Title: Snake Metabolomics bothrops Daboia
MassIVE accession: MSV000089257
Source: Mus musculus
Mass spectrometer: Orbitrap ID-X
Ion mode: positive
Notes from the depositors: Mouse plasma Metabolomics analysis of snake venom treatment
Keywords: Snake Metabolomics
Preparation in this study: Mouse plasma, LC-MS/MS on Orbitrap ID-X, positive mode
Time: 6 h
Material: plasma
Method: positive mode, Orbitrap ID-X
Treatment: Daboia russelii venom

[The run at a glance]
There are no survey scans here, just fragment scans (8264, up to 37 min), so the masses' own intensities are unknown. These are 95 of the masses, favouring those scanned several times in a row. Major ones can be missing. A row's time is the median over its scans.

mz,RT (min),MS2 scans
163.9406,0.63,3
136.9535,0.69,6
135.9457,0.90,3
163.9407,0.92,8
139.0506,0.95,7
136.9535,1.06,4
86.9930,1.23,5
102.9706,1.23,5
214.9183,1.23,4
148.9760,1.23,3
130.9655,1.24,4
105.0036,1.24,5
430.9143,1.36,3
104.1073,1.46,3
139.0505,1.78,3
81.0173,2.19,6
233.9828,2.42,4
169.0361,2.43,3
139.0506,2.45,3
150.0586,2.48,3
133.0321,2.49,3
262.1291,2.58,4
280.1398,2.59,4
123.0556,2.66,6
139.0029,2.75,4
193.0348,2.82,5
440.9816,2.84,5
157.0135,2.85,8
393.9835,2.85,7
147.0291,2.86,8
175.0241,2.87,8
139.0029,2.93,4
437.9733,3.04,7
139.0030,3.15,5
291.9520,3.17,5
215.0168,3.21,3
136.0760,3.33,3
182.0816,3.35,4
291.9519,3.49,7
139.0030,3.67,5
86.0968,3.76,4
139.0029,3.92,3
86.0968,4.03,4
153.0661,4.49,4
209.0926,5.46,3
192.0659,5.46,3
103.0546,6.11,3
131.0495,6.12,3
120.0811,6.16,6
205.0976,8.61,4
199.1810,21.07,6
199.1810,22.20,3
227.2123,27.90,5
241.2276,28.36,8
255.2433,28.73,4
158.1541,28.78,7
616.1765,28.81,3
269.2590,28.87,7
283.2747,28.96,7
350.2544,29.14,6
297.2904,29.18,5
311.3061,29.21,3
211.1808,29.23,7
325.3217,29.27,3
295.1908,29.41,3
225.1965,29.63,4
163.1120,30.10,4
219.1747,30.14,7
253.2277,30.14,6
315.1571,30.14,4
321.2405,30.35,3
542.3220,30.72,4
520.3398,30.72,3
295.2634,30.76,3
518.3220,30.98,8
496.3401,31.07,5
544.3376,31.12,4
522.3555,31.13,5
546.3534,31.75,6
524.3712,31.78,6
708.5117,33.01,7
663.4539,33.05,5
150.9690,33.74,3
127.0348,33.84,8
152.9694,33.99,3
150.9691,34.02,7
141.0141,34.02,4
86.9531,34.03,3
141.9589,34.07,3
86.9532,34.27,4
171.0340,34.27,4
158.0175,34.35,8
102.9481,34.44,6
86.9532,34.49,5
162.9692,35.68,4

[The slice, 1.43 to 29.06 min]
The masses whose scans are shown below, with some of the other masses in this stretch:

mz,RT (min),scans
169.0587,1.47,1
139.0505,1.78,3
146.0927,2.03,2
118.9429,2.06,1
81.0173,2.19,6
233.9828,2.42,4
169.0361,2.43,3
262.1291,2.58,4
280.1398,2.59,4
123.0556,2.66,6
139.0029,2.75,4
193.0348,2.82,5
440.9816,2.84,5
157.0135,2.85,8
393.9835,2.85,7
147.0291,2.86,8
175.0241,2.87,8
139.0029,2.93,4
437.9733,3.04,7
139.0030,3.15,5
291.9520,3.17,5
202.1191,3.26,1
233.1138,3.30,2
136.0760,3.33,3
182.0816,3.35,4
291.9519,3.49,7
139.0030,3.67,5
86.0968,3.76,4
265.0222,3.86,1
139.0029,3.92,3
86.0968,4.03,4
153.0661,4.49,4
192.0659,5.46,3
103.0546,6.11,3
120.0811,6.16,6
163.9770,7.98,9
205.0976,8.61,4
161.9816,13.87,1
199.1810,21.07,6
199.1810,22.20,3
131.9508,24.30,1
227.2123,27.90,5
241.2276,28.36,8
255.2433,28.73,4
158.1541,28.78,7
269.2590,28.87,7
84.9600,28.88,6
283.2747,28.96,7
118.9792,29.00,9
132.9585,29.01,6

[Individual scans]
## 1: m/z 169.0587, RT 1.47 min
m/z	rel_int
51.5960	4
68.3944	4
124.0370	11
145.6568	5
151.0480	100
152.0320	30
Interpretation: [M+Na]+ of C5H10N2O3: Glutamine, NC(=O)CCC(N)C(=O)O. Class: Carboxylic acids and derivatives.
Chance of each structure for C5H10N2O3 [M+Na]+:
  94% Glutamine, NC(=O)CCC(N)C(=O)O
  6% other
Assigned peaks:
  m/z 152.0320 C5H7NNaO3+
  m/z 151.0480 C5H8N2NaO2+
  m/z 124.0370 C4H7NNaO2+

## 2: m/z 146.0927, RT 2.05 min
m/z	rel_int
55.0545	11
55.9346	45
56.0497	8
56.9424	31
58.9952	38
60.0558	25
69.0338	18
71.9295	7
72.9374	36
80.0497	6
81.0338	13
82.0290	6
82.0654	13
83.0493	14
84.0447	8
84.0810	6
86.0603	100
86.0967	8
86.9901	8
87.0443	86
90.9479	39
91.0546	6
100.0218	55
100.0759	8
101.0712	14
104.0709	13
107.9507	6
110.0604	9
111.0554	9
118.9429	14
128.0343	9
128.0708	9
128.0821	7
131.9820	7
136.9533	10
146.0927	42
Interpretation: Likely formula C5H11N3O2 ([M+H]+, ion C5H12N3O2+).

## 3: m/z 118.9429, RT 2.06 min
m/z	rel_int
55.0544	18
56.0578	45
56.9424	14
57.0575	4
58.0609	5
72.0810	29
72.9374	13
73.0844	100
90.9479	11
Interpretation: Reads as inorganic or metal-containing ion. A better scan would help confirm this.

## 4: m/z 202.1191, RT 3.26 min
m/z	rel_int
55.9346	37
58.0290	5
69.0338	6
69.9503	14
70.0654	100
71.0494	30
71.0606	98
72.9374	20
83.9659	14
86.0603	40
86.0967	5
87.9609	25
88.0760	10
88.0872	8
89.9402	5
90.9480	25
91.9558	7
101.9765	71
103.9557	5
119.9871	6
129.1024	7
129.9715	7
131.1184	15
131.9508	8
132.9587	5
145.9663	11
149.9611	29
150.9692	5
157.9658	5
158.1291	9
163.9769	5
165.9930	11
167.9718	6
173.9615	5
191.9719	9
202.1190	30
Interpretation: Tentatively 2-Oxo-5-(3,3-dimethylguanidine-1-yl)pentanoic acid, CN(C)C(N)=NCCCC(=O)C(=O)O or a related isomer (C8H15N3O3, [M+H]+). Class: Carboxylic acids and derivatives.
Chance of each structure for C8H15N3O3 [M+H]+:
  44% 2-Oxo-5-(3,3-dimethylguanidine-1-yl)pentanoic acid, CN(C)C(N)=NCCCC(=O)C(=O)O
  23% 5-(3,3'-dimethylguanidino)-2-oxopentanoate, CN=C(NC)NCCCC(=O)C(=O)O
  33% other
Assigned peaks:
  m/z 202.1190 precursor
  m/z 158.1291 C7H16N3O+
  m/z 131.1184 C6H15N2O+
  m/z 129.1024 C6H13N2O+
  m/z 88.0872 C3H10N3+
  m/z 88.0760 C4H10NO+
  m/z 86.0967 C5H12N+
  m/z 86.0603 C4H8NO+
  m/z 71.0606 C3H7N2+
  m/z 71.0494 C4H7O+
  m/z 70.0654 C4H8N+
  m/z 69.0338 C4H5O+
  m/z 58.0290 C2H4NO+

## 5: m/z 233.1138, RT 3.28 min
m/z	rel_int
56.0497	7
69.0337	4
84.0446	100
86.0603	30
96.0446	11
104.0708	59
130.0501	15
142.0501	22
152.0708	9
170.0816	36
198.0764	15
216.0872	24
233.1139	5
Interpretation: Tentatively CC(CNC(=O)CCC(N)C(=O)O)C(=O)O (C9H16N2O5, [M+H]+). Class: Carboxylic acids and derivatives.
Chance of each structure for C9H16N2O5 [M+H]+:
  54% CC(CNC(=O)CCC(N)C(=O)O)C(=O)O
  14% gamma-Glutamyl-GABA, NC(CCC(=O)NCCCC(=O)O)C(=O)O
  32% other
Assigned peaks:
  m/z 233.1139 precursor
  m/z 216.0872 C9H14NO5+
  m/z 198.0764 C9H12NO4+
  m/z 170.0816 C8H12NO3+
  m/z 152.0708 C8H10NO2+
  m/z 142.0501 C6H8NO3+
  m/z 130.0501 C5H8NO3+
  m/z 104.0708 C4H10NO2+
  m/z 96.0446 C5H6NO+
  m/z 86.0603 C4H8NO+
  m/z 84.0446 C4H6NO+
  m/z 69.0337 C4H5O+
  m/z 56.0497 C3H6N+

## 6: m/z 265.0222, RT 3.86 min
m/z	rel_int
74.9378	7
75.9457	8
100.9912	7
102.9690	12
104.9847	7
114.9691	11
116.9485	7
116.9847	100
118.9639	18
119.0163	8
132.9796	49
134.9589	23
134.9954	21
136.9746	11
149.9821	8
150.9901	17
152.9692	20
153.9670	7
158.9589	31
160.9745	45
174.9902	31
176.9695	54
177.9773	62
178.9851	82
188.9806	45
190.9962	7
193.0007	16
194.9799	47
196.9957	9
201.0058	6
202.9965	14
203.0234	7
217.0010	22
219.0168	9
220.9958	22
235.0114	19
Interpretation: Reads as inorganic or metal-containing ion.

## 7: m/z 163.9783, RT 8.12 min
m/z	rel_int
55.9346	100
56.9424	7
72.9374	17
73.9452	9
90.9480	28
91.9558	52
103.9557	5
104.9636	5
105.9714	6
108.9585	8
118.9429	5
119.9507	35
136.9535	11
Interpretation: Reads as inorganic or metal-containing ion.

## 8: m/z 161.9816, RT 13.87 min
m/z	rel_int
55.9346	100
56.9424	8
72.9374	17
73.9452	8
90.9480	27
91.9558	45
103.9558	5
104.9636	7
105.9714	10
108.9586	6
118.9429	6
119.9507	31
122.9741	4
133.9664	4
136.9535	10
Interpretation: Reads as inorganic or metal-containing ion.

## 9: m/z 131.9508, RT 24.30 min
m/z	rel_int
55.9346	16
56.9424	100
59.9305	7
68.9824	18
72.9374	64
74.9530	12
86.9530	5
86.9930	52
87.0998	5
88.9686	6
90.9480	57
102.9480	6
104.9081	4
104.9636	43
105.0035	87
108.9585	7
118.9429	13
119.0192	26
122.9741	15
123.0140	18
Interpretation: Reads as inorganic or metal-containing ion.

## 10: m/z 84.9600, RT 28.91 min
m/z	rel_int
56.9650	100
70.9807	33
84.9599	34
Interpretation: Reads as calcium adduct ion (CaCHO2+). A better scan would help confirm this.

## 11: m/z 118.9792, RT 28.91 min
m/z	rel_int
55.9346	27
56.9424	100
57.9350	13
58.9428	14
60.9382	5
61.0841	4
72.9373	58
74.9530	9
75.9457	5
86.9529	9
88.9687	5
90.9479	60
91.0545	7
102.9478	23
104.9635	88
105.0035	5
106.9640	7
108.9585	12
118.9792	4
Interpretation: Reads as inorganic or metal-containing ion.

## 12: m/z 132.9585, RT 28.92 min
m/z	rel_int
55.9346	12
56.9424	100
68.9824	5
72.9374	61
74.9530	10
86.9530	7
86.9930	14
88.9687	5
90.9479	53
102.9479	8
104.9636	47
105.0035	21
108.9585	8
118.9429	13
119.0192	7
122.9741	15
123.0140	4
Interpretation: Reads as inorganic or metal-containing ion.

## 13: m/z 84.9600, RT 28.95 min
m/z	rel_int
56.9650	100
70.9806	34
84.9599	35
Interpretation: Reads as calcium adduct ion (CaCHO2+). A better scan would help confirm this.

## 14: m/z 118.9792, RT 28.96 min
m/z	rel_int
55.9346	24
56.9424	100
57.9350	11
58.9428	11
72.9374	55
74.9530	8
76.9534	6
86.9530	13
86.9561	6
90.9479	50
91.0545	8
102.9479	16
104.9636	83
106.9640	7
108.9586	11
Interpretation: Reads as inorganic or metal-containing ion.

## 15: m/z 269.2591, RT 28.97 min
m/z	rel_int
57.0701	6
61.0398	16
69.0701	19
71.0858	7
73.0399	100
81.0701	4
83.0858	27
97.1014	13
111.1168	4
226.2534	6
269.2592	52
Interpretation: Likely formula C16H32N2O ([M+H]+, ion C16H33N2O+).
Assigned peaks:
  m/z 269.2592 precursor
  m/z 226.2534 C15H32N+
  m/z 111.1168 C8H15+
  m/z 97.1014 C7H13+
  m/z 83.0858 C6H11+
  m/z 81.0701 C6H9+
  m/z 73.0399 C2H5N2O+
  m/z 71.0858 C5H11+
  m/z 69.0701 C5H9+
  m/z 57.0701 C4H9+

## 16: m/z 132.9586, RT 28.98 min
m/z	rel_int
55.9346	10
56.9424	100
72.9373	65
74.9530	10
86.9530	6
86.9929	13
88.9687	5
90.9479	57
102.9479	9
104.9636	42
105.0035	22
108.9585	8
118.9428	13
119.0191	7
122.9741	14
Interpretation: Reads as inorganic or metal-containing ion.

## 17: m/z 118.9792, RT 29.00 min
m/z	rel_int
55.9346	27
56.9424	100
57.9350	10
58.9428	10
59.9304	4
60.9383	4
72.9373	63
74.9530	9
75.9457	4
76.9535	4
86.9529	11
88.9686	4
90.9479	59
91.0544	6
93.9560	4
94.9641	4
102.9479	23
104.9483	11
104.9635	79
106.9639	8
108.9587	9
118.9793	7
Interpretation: Reads as inorganic or metal-containing ion.

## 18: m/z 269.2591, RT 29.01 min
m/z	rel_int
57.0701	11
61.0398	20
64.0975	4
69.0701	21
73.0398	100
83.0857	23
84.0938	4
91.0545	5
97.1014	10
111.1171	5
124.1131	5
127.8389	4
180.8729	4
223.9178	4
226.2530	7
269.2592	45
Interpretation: Likely formula C16H32N2O ([M+H]+, ion C16H33N2O+).
Assigned peaks:
  m/z 269.2592 precursor
  m/z 226.2530 C15H32N+
  m/z 124.1131 C8H14N+
  m/z 111.1171 C8H15+
  m/z 97.1014 C7H13+
  m/z 91.0545 C7H7+
  m/z 83.0857 C6H11+
  m/z 73.0398 C2H5N2O+
  m/z 69.0701 C5H9+
  m/z 57.0701 C4H9+

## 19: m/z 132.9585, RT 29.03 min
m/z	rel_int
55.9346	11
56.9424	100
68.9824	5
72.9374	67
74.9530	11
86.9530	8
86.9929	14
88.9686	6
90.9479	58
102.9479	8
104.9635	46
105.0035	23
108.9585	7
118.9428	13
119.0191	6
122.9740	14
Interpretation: Reads as inorganic or metal-containing ion.

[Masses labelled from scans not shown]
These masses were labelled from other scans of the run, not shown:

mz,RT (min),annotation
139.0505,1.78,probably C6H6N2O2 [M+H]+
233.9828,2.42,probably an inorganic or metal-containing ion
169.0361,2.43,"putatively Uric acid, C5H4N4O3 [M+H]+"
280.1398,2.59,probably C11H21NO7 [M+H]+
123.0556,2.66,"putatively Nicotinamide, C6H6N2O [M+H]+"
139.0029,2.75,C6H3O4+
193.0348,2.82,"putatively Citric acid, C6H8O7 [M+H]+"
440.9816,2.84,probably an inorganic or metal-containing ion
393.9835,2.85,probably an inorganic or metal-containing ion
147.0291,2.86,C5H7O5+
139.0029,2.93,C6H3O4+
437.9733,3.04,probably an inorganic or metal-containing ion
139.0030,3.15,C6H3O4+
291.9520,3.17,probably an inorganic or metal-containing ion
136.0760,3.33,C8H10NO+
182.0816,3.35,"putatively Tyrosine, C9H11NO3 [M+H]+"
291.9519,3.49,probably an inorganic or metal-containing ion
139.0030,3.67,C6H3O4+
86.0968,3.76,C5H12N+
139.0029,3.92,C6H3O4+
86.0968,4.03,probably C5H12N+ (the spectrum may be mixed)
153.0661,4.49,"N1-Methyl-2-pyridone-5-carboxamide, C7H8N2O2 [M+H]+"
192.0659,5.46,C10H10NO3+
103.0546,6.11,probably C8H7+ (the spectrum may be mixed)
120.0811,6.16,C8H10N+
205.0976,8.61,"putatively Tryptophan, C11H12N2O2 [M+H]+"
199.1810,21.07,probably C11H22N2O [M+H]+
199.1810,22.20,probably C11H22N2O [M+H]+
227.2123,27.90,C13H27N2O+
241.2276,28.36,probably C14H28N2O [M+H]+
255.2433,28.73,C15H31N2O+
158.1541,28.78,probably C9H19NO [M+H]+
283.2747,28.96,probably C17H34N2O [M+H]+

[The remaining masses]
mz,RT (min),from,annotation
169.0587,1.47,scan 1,"Glutamine, C5H10N2O3 [M+Na]+"
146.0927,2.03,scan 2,probably C5H11N3O2 [M+H]+
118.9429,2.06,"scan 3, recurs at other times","probably an inorganic or metal-containing ion (perhaps background, or a peak's tail)"
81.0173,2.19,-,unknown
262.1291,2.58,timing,probably [M+H-H2O]+ of the molecule that gives 280.1398 (C11H21NO7)
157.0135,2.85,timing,probably [M+H-2H2O]+ of the molecule that gives 193.0348 (putatively Citric acid)
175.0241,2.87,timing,probably [M+H-H2O]+ of the molecule that gives 193.0348 (putatively Citric acid)
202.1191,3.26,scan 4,"tentatively 2-Oxo-5-(3,3-dimethylguanidine-1-yl)pentanoic acid or an isomer, C8H15N3O3 [M+H]+"
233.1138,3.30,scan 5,"tentatively CC(CNC(=O)CCC(N)C(=O)O)C(=O)O, C9H16N2O5 [M+H]+"
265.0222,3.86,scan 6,probably an inorganic or metal-containing ion
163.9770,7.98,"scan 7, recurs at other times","probably an inorganic or metal-containing ion (perhaps background, or a peak's tail)"
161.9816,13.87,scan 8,probably an inorganic or metal-containing ion
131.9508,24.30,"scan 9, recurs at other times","probably an inorganic or metal-containing ion (perhaps background, or a peak's tail)"
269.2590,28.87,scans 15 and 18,probably C16H32N2O [M+H]+
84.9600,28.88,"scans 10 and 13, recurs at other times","probably a calcium adduct ion (perhaps background, or a peak's tail)"
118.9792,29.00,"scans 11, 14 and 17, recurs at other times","probably an inorganic or metal-containing ion (perhaps background, or a peak's tail)"
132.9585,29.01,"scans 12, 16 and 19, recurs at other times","probably an inorganic or metal-containing ion (perhaps background, or a peak's tail)"

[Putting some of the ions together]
- At 2.59 min, 2 masses probably come from one molecule, C11H21NO7: 280.1398 [M+H]+ and 262.1291 [M+H-H2O]+.
- At 2.82 min, 3 masses probably come from one molecule, putatively Citric acid (C6H8O7): 193.0348 [M+H]+, 175.0241 [M+H-H2O]+ and 157.0135 [M+H-2H2O]+.